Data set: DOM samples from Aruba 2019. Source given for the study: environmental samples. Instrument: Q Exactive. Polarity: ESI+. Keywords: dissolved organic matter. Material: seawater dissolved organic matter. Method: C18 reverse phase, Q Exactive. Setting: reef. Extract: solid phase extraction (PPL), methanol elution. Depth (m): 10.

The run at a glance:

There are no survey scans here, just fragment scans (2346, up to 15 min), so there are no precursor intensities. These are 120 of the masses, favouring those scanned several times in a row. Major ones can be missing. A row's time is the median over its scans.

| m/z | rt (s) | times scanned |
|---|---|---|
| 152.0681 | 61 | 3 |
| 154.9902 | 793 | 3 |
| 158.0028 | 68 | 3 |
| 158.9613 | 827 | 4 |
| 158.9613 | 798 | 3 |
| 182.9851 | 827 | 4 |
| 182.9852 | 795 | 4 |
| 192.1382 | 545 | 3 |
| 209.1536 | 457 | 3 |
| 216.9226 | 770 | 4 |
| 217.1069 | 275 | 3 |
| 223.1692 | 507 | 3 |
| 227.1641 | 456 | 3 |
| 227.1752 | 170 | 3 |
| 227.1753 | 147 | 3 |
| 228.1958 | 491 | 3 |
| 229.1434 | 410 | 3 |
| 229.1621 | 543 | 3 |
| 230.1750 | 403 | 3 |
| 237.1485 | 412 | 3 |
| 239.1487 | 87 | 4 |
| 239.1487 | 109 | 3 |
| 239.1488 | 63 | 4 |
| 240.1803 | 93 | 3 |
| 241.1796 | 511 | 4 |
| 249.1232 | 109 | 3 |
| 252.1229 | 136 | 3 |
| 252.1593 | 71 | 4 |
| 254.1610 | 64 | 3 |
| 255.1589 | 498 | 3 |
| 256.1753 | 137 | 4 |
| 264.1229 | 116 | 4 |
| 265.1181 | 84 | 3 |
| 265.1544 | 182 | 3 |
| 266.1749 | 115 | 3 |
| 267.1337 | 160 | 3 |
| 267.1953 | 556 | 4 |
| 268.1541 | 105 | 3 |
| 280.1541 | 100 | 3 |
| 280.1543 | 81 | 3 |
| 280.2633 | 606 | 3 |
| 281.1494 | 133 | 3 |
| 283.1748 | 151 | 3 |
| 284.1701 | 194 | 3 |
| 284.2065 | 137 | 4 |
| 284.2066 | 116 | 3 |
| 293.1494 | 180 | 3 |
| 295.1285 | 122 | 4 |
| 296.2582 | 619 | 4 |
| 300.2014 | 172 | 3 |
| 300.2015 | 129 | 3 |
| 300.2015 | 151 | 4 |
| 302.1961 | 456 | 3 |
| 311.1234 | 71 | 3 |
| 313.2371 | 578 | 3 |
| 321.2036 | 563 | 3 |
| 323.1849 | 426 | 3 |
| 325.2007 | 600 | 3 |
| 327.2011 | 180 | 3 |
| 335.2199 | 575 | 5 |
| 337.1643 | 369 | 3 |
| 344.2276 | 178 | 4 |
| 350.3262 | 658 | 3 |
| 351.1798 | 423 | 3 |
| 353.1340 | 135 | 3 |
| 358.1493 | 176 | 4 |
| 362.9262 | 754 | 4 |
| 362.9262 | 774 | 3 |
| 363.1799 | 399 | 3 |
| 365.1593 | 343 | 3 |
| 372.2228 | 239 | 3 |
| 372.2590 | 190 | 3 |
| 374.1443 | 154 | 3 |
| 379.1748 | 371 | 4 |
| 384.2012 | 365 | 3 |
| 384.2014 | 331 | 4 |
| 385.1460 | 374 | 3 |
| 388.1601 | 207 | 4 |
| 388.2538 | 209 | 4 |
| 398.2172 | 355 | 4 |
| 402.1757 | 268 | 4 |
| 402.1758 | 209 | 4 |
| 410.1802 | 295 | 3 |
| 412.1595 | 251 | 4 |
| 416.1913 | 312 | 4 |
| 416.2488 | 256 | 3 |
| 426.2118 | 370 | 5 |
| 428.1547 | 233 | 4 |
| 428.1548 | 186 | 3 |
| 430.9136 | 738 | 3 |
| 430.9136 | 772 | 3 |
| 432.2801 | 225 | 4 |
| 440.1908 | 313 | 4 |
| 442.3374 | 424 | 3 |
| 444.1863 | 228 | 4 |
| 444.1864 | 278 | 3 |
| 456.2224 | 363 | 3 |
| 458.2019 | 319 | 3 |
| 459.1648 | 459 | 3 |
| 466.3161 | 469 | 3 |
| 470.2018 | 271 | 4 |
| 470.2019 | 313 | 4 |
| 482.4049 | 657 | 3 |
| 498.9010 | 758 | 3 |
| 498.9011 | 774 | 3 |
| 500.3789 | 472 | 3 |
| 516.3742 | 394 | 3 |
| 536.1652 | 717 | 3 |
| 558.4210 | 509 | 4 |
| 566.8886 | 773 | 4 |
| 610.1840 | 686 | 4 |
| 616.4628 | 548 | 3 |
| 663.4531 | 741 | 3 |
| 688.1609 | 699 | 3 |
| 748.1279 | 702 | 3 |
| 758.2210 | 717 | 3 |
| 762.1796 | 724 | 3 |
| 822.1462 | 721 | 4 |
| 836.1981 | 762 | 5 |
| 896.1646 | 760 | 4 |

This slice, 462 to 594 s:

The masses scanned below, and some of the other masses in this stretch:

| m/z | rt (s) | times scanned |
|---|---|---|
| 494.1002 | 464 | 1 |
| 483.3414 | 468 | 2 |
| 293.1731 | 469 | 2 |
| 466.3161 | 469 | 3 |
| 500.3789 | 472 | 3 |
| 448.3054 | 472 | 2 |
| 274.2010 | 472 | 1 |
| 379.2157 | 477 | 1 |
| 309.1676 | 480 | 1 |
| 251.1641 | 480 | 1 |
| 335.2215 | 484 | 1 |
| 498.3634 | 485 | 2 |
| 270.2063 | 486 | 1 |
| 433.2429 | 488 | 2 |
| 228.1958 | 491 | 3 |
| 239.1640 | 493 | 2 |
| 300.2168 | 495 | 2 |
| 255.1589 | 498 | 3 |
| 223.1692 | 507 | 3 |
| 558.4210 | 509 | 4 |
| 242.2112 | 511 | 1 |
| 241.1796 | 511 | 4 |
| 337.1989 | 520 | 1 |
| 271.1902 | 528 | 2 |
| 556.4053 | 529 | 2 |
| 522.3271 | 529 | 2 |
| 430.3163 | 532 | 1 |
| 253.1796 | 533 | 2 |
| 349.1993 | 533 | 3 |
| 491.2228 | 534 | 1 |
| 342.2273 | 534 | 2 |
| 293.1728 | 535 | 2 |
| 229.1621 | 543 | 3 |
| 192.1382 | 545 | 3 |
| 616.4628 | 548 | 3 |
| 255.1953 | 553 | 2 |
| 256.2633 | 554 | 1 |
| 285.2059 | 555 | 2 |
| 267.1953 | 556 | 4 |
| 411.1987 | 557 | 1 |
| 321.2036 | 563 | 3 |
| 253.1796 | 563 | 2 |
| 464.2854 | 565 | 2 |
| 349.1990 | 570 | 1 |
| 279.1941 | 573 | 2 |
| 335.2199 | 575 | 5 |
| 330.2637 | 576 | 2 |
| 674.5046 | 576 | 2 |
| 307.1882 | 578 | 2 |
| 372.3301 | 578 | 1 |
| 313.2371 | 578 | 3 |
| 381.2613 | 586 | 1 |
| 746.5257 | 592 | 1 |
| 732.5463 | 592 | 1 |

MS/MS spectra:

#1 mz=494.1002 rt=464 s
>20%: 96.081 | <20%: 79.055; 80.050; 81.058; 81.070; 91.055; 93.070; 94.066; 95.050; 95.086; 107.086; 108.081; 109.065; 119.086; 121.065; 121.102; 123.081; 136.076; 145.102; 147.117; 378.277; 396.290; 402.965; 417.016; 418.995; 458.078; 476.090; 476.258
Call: Small ions: 96.081 C6H10N+, 95.050 C6H7O+.

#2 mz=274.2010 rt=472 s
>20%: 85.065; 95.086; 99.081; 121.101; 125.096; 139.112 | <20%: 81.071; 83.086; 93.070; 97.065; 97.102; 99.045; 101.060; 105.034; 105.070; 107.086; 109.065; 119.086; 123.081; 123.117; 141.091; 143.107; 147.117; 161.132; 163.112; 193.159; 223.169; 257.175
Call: The ion is C14H28NO4+. Confidence 0.98.
Fragment ions: m/z 81.071 C6H9+ | m/z 83.086 C6H11+ | m/z 85.065 C5H9O+ | m/z 93.070 C7H9+ | m/z 95.086 C7H11+ | m/z 97.065 C6H9O+ | m/z 97.102 C7H13+ | m/z 99.045 C5H7O2+ | m/z 99.081 C6H11O+ | m/z 101.060 C5H9O2+ | m/z 105.070 C8H9+ | m/z 107.086 C8H11+ | m/z 109.065 C7H9O+ | m/z 119.086 C9H11+ | m/z 121.101 C9H13+ | m/z 123.081 C8H11O+ | m/z 123.117 C9H15+ | m/z 125.096 C8H13O+ | m/z 139.112 C9H15O+ | m/z 143.107 C8H15O2+ | m/z 147.117 C11H15+ | m/z 161.132 C12H17+ | m/z 257.175 C14H25O4+ loss of NH3

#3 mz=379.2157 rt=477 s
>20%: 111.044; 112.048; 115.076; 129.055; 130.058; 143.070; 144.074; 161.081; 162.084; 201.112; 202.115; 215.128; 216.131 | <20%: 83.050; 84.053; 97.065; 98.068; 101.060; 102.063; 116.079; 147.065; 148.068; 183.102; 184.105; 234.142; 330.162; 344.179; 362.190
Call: Likely formula C17H28O8 ([M+NH4]+, ion C17H32NO8+). The selected precursor is its M+1 isotope peak. Confidence 0.87.

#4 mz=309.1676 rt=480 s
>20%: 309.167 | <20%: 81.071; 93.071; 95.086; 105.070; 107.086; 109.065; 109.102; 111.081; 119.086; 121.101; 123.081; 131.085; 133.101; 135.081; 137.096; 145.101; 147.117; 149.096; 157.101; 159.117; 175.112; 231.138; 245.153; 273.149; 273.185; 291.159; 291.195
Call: Mass differences fit CH2O2 + H2O to 245.153. Small ions: 159.117 C12H15+, 157.101 C12H13+, 147.117 C11H15+, 145.101 C11H13+, 137.096 C9H13O+, 133.101 C10H13+, 131.085 C10H11+, 123.081 C8H11O+, 121.101 C9H13+, 119.086 C9H11+, 111.081 C7H11O+, 109.102 C8H13+, 109.065 C7H9O+, 107.086 C8H11+, 105.070 C8H9+, 95.086 C7H11+, 93.071 C7H9+.

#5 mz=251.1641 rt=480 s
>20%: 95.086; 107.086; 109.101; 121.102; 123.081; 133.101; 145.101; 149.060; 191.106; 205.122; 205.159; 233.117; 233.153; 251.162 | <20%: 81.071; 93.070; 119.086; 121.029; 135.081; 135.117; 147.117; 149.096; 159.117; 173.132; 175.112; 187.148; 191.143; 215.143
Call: Mass differences fit CH2O2 to 205.159, C2H6O to 205.122, C2H4O2 to 191.143, CH2O2 + H2O to 187.148. Small ions: 173.132 C13H17+, 159.117 C12H15+, 149.096 C10H13O+, 147.117 C11H15+, 145.101 C11H13+, 135.117 C10H15+, 135.081 C9H11O+, 133.101 C10H13+, 123.081 C8H11O+, 121.102 C9H13+, 119.086 C9H11+, 109.101 C8H13+, 107.086 C8H11+, 95.086 C7H11+, 93.070 C7H9+.

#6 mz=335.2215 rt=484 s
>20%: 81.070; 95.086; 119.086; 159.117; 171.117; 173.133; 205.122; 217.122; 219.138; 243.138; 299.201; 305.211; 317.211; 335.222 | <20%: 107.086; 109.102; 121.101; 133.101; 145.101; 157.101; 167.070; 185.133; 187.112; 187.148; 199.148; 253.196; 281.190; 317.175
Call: Likely formula C20H30O4 ([M+H]+, ion C20H31O4+). Confidence 0.83.
Fragment ions: m/z 81.070 C6H9+ | m/z 95.086 C7H11+ | m/z 107.086 C8H11+ | m/z 109.102 C8H13+ | m/z 119.086 C9H11+ | m/z 121.101 C9H13+ | m/z 133.101 C10H13+ | m/z 145.101 C11H13+ | m/z 157.101 C12H13+ | m/z 159.117 C12H15+ | m/z 167.070 C9H11O3+ | m/z 171.117 C13H15+ | m/z 173.133 C13H17+ | m/z 185.133 C14H17+ | m/z 187.112 C13H15O+ | m/z 187.148 C14H19+ | m/z 199.148 C15H19+ | m/z 205.122 C13H17O2+ | m/z 217.122 C14H17O2+ | m/z 219.138 C14H19O2+ | m/z 253.196 C19H25+ | m/z 281.190 C20H25O+ loss of 3 H2O | m/z 299.201 C20H27O2+ loss of 2 H2O | m/z 305.211 C19H29O3+ loss of CH2O | m/z 335.222 C20H31O4+ (precursor)

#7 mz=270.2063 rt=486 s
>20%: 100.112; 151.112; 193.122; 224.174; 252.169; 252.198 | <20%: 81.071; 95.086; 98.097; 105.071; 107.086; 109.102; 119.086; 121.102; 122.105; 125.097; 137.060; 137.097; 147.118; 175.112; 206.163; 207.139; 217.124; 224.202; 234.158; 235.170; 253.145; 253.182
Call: The ion is C15H28NO3+. Confidence 0.98.
Fragment ions: m/z 81.071 C6H9+ | m/z 95.086 C7H11+ | m/z 98.097 C6H12N+ | m/z 100.112 C6H14N+ | m/z 105.071 C8H9+ | m/z 107.086 C8H11+ | m/z 109.102 C8H13+ | m/z 119.086 C9H11+ | m/z 121.102 C9H13+ | m/z 125.097 C8H13O+ | m/z 137.060 C8H9O2+ | m/z 137.097 C9H13O+ | m/z 147.118 C11H15+ | m/z 151.112 C10H15O+ | m/z 175.112 C12H15O+ | m/z 193.122 C12H17O2+ | m/z 224.202 C14H26NO+ loss of CH2O2 | m/z 235.170 C15H23O2+ loss of H2O + NH3

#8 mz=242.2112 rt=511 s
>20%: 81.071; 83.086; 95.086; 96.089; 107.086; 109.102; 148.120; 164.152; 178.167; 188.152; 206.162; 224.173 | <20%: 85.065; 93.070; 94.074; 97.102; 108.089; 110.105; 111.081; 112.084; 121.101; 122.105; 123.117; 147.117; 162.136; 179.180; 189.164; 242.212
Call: Likely formula C14H24O2 ([M+NH4]+, ion C14H28NO2+). Some main peaks are unassigned, so the spectrum may be mixed.

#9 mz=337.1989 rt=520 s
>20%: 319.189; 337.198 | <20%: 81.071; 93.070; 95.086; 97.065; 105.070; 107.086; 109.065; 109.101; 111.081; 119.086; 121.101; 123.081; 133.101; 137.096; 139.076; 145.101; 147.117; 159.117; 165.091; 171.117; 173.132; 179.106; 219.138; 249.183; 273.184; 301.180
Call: Mass differences fit H2O to 319.189, CH2O2 + H2O to 273.184. Small ions: 171.117 C13H15+, 159.117 C12H15+, 147.117 C11H15+, 145.101 C11H13+, 139.076 C8H11O2+, 137.096 C9H13O+, 133.101 C10H13+, 123.081 C8H11O+, 121.101 C9H13+, 119.086 C9H11+, 111.081 C7H11O+, 109.101 C8H13+, 109.065 C7H9O+, 107.086 C8H11+, 105.070 C8H9+, 97.065 C6H9O+, 95.086 C7H11+, 93.070 C7H9+. Tentative formulas, best first: C17H30NaO5+, score 0.12.

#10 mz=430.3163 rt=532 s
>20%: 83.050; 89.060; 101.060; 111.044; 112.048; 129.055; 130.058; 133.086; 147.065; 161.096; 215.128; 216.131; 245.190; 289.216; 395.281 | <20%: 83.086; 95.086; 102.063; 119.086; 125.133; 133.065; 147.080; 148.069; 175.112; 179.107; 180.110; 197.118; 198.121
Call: Tentative composition C23H44NO6+. This spectrum alone may not be enough to confirm it. Confidence 0.54.
Fragment ions: m/z 83.050 C5H7O+ | m/z 83.086 C6H11+ | m/z 95.086 C7H11+ | m/z 101.060 C5H9O2+ | m/z 111.044 C6H7O2+ | m/z 119.086 C9H11+ | m/z 125.133 C9H17+ | m/z 129.055 C6H9O3+ | m/z 133.065 C9H9O+ | m/z 147.065 C6H11O4+ | m/z 161.096 C11H13O+ | m/z 175.112 C12H15O+ | m/z 179.107 C11H15O2+ | m/z 197.118 C11H17O3+ | m/z 215.128 C11H19O4+ | m/z 395.281 C23H39O5+ loss of H2O + NH3

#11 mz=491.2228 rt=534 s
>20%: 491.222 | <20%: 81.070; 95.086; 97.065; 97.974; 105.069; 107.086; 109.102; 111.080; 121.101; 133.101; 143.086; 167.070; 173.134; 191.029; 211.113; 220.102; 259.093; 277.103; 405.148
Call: Small ions: 143.086 C11H11+, 133.101 C10H13+, 121.101 C9H13+, 111.080 C7H11O+, 109.102 C8H13+, 107.086 C8H11+, 97.065 C6H9O+, 95.086 C7H11+, 81.070 C6H9+.

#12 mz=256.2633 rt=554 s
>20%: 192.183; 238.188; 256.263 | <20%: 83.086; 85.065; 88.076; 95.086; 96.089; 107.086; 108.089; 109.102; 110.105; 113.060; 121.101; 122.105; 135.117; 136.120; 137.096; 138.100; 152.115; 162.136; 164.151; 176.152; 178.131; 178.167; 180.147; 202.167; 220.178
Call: Tentative composition C16H34NO+. Another ion of the same compound would help confirm this. Some main peaks are unassigned, so the spectrum may be mixed.

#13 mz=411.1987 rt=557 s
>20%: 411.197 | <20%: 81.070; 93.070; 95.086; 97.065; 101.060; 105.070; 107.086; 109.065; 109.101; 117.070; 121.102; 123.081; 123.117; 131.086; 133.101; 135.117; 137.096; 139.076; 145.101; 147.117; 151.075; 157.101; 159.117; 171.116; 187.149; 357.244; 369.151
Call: Small ions: 159.117 C12H15+, 157.101 C12H13+, 147.117 C11H15+, 145.101 C11H13+, 139.076 C8H11O2+, 137.096 C9H13O+, 135.117 C10H15+, 133.101 C10H13+, 131.086 C10H11+, 123.117 C9H15+, 123.081 C8H11O+, 121.102 C9H13+, 117.070 C9H9+, 109.101 C8H13+, 109.065 C7H9O+, 107.086 C8H11+, 105.070 C8H9+, 101.060 C5H9O2+, 97.065 C6H9O+, 95.086 C7H11+, 93.070 C7H9+, 81.070 C6H9+.

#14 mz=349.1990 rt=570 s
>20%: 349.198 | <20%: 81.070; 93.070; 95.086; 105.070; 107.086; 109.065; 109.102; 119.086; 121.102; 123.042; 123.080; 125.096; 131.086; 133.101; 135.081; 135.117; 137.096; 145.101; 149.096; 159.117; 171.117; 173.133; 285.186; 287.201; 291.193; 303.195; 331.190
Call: Mass differences fit H2O to 331.190, CH2O2 to 303.195. Small ions: 173.133 C13H17+, 171.117 C13H15+, 159.117 C12H15+, 149.096 C10H13O+, 145.101 C11H13+, 137.096 C9H13O+, 135.117 C10H15+, 135.081 C9H11O+, 133.101 C10H13+, 131.086 C10H11+, 125.096 C8H13O+, 123.080 C8H11O+, 121.102 C9H13+, 119.086 C9H11+, 109.102 C8H13+, 109.065 C7H9O+, 107.086 C8H11+, 105.070 C8H9+, 95.086 C7H11+, 93.070 C7H9+, 81.070 C6H9+.

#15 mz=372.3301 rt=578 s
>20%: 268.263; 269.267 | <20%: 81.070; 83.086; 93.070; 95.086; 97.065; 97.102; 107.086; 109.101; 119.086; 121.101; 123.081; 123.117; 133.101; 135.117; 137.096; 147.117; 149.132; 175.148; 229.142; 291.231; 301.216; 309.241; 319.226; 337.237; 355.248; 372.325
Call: Small ions: 123.081 C8H11O+, 109.101 C8H13+, 95.086 C7H11+.

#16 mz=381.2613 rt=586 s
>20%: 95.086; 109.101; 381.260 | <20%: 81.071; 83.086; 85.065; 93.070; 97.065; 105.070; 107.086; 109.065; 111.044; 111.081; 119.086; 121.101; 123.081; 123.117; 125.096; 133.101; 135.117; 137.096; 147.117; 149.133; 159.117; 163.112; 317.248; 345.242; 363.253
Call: Likely formula C20H38O5 ([M+Na]+, ion C20H38NaO5+). Another ion of the same compound would help confirm this. Confidence 0.81.
Fragment ions: m/z 81.071 C6H9+ | m/z 83.086 C6H11+ | m/z 85.065 C5H9O+ | m/z 93.070 C7H9+ | m/z 95.086 C7H11+ | m/z 97.065 C6H9O+ | m/z 105.070 C8H9+ | m/z 107.086 C8H11+ | m/z 109.065 C7H9O+ | m/z 109.101 C8H13+ | m/z 111.044 C6H7O2+ | m/z 111.081 C7H11O+ | m/z 119.086 C9H11+ | m/z 121.101 C9H13+ | m/z 123.081 C8H11O+ | m/z 123.117 C9H15+ | m/z 125.096 C8H13O+ | m/z 133.101 C10H13+ | m/z 135.117 C10H15+ | m/z 137.096 C9H13O+ | m/z 147.117 C11H15+ | m/z 149.133 C11H17+ | m/z 159.117 C12H15+ | m/z 163.112 C11H15O+ | m/z 381.260 C20H38NaO5+ (precursor)

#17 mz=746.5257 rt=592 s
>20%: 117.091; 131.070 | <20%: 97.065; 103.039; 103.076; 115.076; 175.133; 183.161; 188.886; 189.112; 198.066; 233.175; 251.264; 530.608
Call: Likely formula C36H72O14 ([M+NH4]+, ion C36H76NO14+). Confidence 0.73.
Structure candidates for C36H72O14 [M+NH4]+, most likely first: 0.10 CC(O)COC(C)COC(C)COC(C)COC(C)COC(C)COC(C)COC(C)COC(C)COC(C)COC(C)COC(C)C(=O)O (in silico) | 0.05 CC(O)COC(C)COC(C)COC(C)COC(C)COC(C)COC(C)COC(C)COC(C)COC(C)COC(C)COCCC(=O)O | 0.85 something else
Fragment ions: m/z 103.039 C4H7O3+ | m/z 103.076 C5H11O2+ | m/z 115.076 C6H11O2+ | m/z 117.091 C6H13O2+ | m/z 131.070 C6H11O3+ | m/z 175.133 C9H19O3+ | m/z 189.112 C9H17O4+ | m/z 233.175 C12H25O4+

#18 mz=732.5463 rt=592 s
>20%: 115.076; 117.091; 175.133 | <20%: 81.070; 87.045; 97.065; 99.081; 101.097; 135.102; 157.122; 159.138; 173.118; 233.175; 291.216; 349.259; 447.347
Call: Likely PPG (12), CC(O)COC(C)COC(C)COC(C)COC(C)COC(C)COC(C)COC(C)COC(C)COC(C)COC(C)COC(C)CO (C36H74O13, [M+NH4]+). Confidence 0.89. Likely class: Organooxygen compounds.
Structure candidates for C36H74O13 [M+NH4]+, most likely first: 0.89 PPG (12), CC(O)COC(C)COC(C)COC(C)COC(C)COC(C)COC(C)COC(C)COC(C)COC(C)COC(C)COC(C)CO | 0.11 something else
Fragment ions: m/z 97.065 C6H9O+ | m/z 99.081 C6H11O+ | m/z 101.097 C6H13O+ | m/z 115.076 C6H11O2+ | m/z 117.091 C6H13O2+ | m/z 175.133 C9H19O3+ | m/z 233.175 C12H25O4+

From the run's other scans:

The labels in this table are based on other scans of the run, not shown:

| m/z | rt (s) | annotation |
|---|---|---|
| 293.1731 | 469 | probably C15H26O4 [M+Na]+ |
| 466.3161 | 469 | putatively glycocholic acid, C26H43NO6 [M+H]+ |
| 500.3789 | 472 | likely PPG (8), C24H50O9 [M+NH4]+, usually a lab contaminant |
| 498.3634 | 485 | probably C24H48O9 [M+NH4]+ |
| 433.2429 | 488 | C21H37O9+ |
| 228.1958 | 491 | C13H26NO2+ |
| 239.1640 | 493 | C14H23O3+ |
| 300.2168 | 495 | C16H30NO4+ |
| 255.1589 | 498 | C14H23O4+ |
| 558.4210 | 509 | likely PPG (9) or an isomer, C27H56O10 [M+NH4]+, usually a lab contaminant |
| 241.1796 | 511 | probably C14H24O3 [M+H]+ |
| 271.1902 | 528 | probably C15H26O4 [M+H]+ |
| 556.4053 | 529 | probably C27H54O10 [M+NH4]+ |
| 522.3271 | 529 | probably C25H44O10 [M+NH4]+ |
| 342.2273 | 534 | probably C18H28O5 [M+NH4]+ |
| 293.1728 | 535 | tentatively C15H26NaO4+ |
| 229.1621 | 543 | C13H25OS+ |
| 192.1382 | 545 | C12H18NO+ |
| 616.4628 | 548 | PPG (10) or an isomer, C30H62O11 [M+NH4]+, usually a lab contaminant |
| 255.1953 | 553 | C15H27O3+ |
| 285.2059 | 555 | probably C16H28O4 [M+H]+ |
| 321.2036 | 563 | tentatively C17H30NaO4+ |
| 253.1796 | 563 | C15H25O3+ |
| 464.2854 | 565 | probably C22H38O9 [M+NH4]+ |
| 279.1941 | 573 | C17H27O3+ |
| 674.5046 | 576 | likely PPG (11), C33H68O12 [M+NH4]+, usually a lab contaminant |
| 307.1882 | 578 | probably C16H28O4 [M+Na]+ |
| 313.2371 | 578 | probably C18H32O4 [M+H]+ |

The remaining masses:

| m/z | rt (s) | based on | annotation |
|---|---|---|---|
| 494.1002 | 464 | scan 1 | no label |
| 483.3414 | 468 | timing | probably [M+NH4]+ of the molecule that gives 466.3161 (putatively glycocholic acid) |
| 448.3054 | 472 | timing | probably [M+H-H2O]+ of the molecule that gives 466.3161 (putatively glycocholic acid) |
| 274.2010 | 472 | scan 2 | C14H28NO4+ |
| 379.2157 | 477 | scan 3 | perhaps an isotope peak of C17H32NO8+ |
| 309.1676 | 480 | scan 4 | no label |
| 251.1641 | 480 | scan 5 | no label |
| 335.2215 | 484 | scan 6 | probably C20H30O4 [M+H]+ |
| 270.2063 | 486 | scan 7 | C15H28NO3+ |
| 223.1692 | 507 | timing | probably [M+H-H2O]+ of the molecule that gives 241.1796 (C14H24O3) |
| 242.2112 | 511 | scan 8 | probably C14H24O2 [M+NH4]+ (the spectrum may be mixed) |
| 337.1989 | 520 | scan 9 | no label |
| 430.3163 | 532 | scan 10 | tentatively C23H44NO6+ |
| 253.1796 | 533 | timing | probably [M+H-H2O]+ of the molecule that gives 271.1902 (C15H26O4) |
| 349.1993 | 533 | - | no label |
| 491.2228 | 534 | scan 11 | no label |
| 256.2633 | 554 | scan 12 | tentatively C16H34NO+ (the spectrum may be mixed) |
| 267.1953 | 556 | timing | probably [M+H-H2O]+ of the molecule that gives 285.2059 (C16H28O4) |
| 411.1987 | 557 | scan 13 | no label |
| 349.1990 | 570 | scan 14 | no label |
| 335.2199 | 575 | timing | probably [M+Na]+ of the molecule that gives 313.2371 (C18H32O4) |
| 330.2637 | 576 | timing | probably [M+NH4]+ of the molecule that gives 313.2371 (C18H32O4) |
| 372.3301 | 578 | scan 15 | no label |
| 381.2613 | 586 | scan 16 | probably C20H38O5 [M+Na]+ |
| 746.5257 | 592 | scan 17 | probably C36H72O14 [M+NH4]+ |
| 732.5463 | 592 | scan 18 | likely PPG (12), C36H74O13 [M+NH4]+, usually a lab contaminant |

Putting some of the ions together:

- At 469 s, 3 masses probably come from one molecule, putatively glycocholic acid (C26H43NO6): 466.3161 [M+H]+, 483.3414 [M+NH4]+ and 448.3054 [M+H-H2O]+.
- At 511 s, 2 masses probably come from one molecule, C14H24O3: 241.1796 [M+H]+ and 223.1692 [M+H-H2O]+.
- At 528 s, 2 masses probably come from one molecule, C15H26O4: 271.1902 [M+H]+ and 253.1796 [M+H-H2O]+.
- At 555 s, 2 masses probably come from one molecule, C16H28O4: 285.2059 [M+H]+ and 267.1953 [M+H-H2O]+.
- At 578 s, 3 masses probably come from one molecule, C18H32O4: 313.2371 [M+H]+, 335.2199 [M+Na]+ and 330.2637 [M+NH4]+.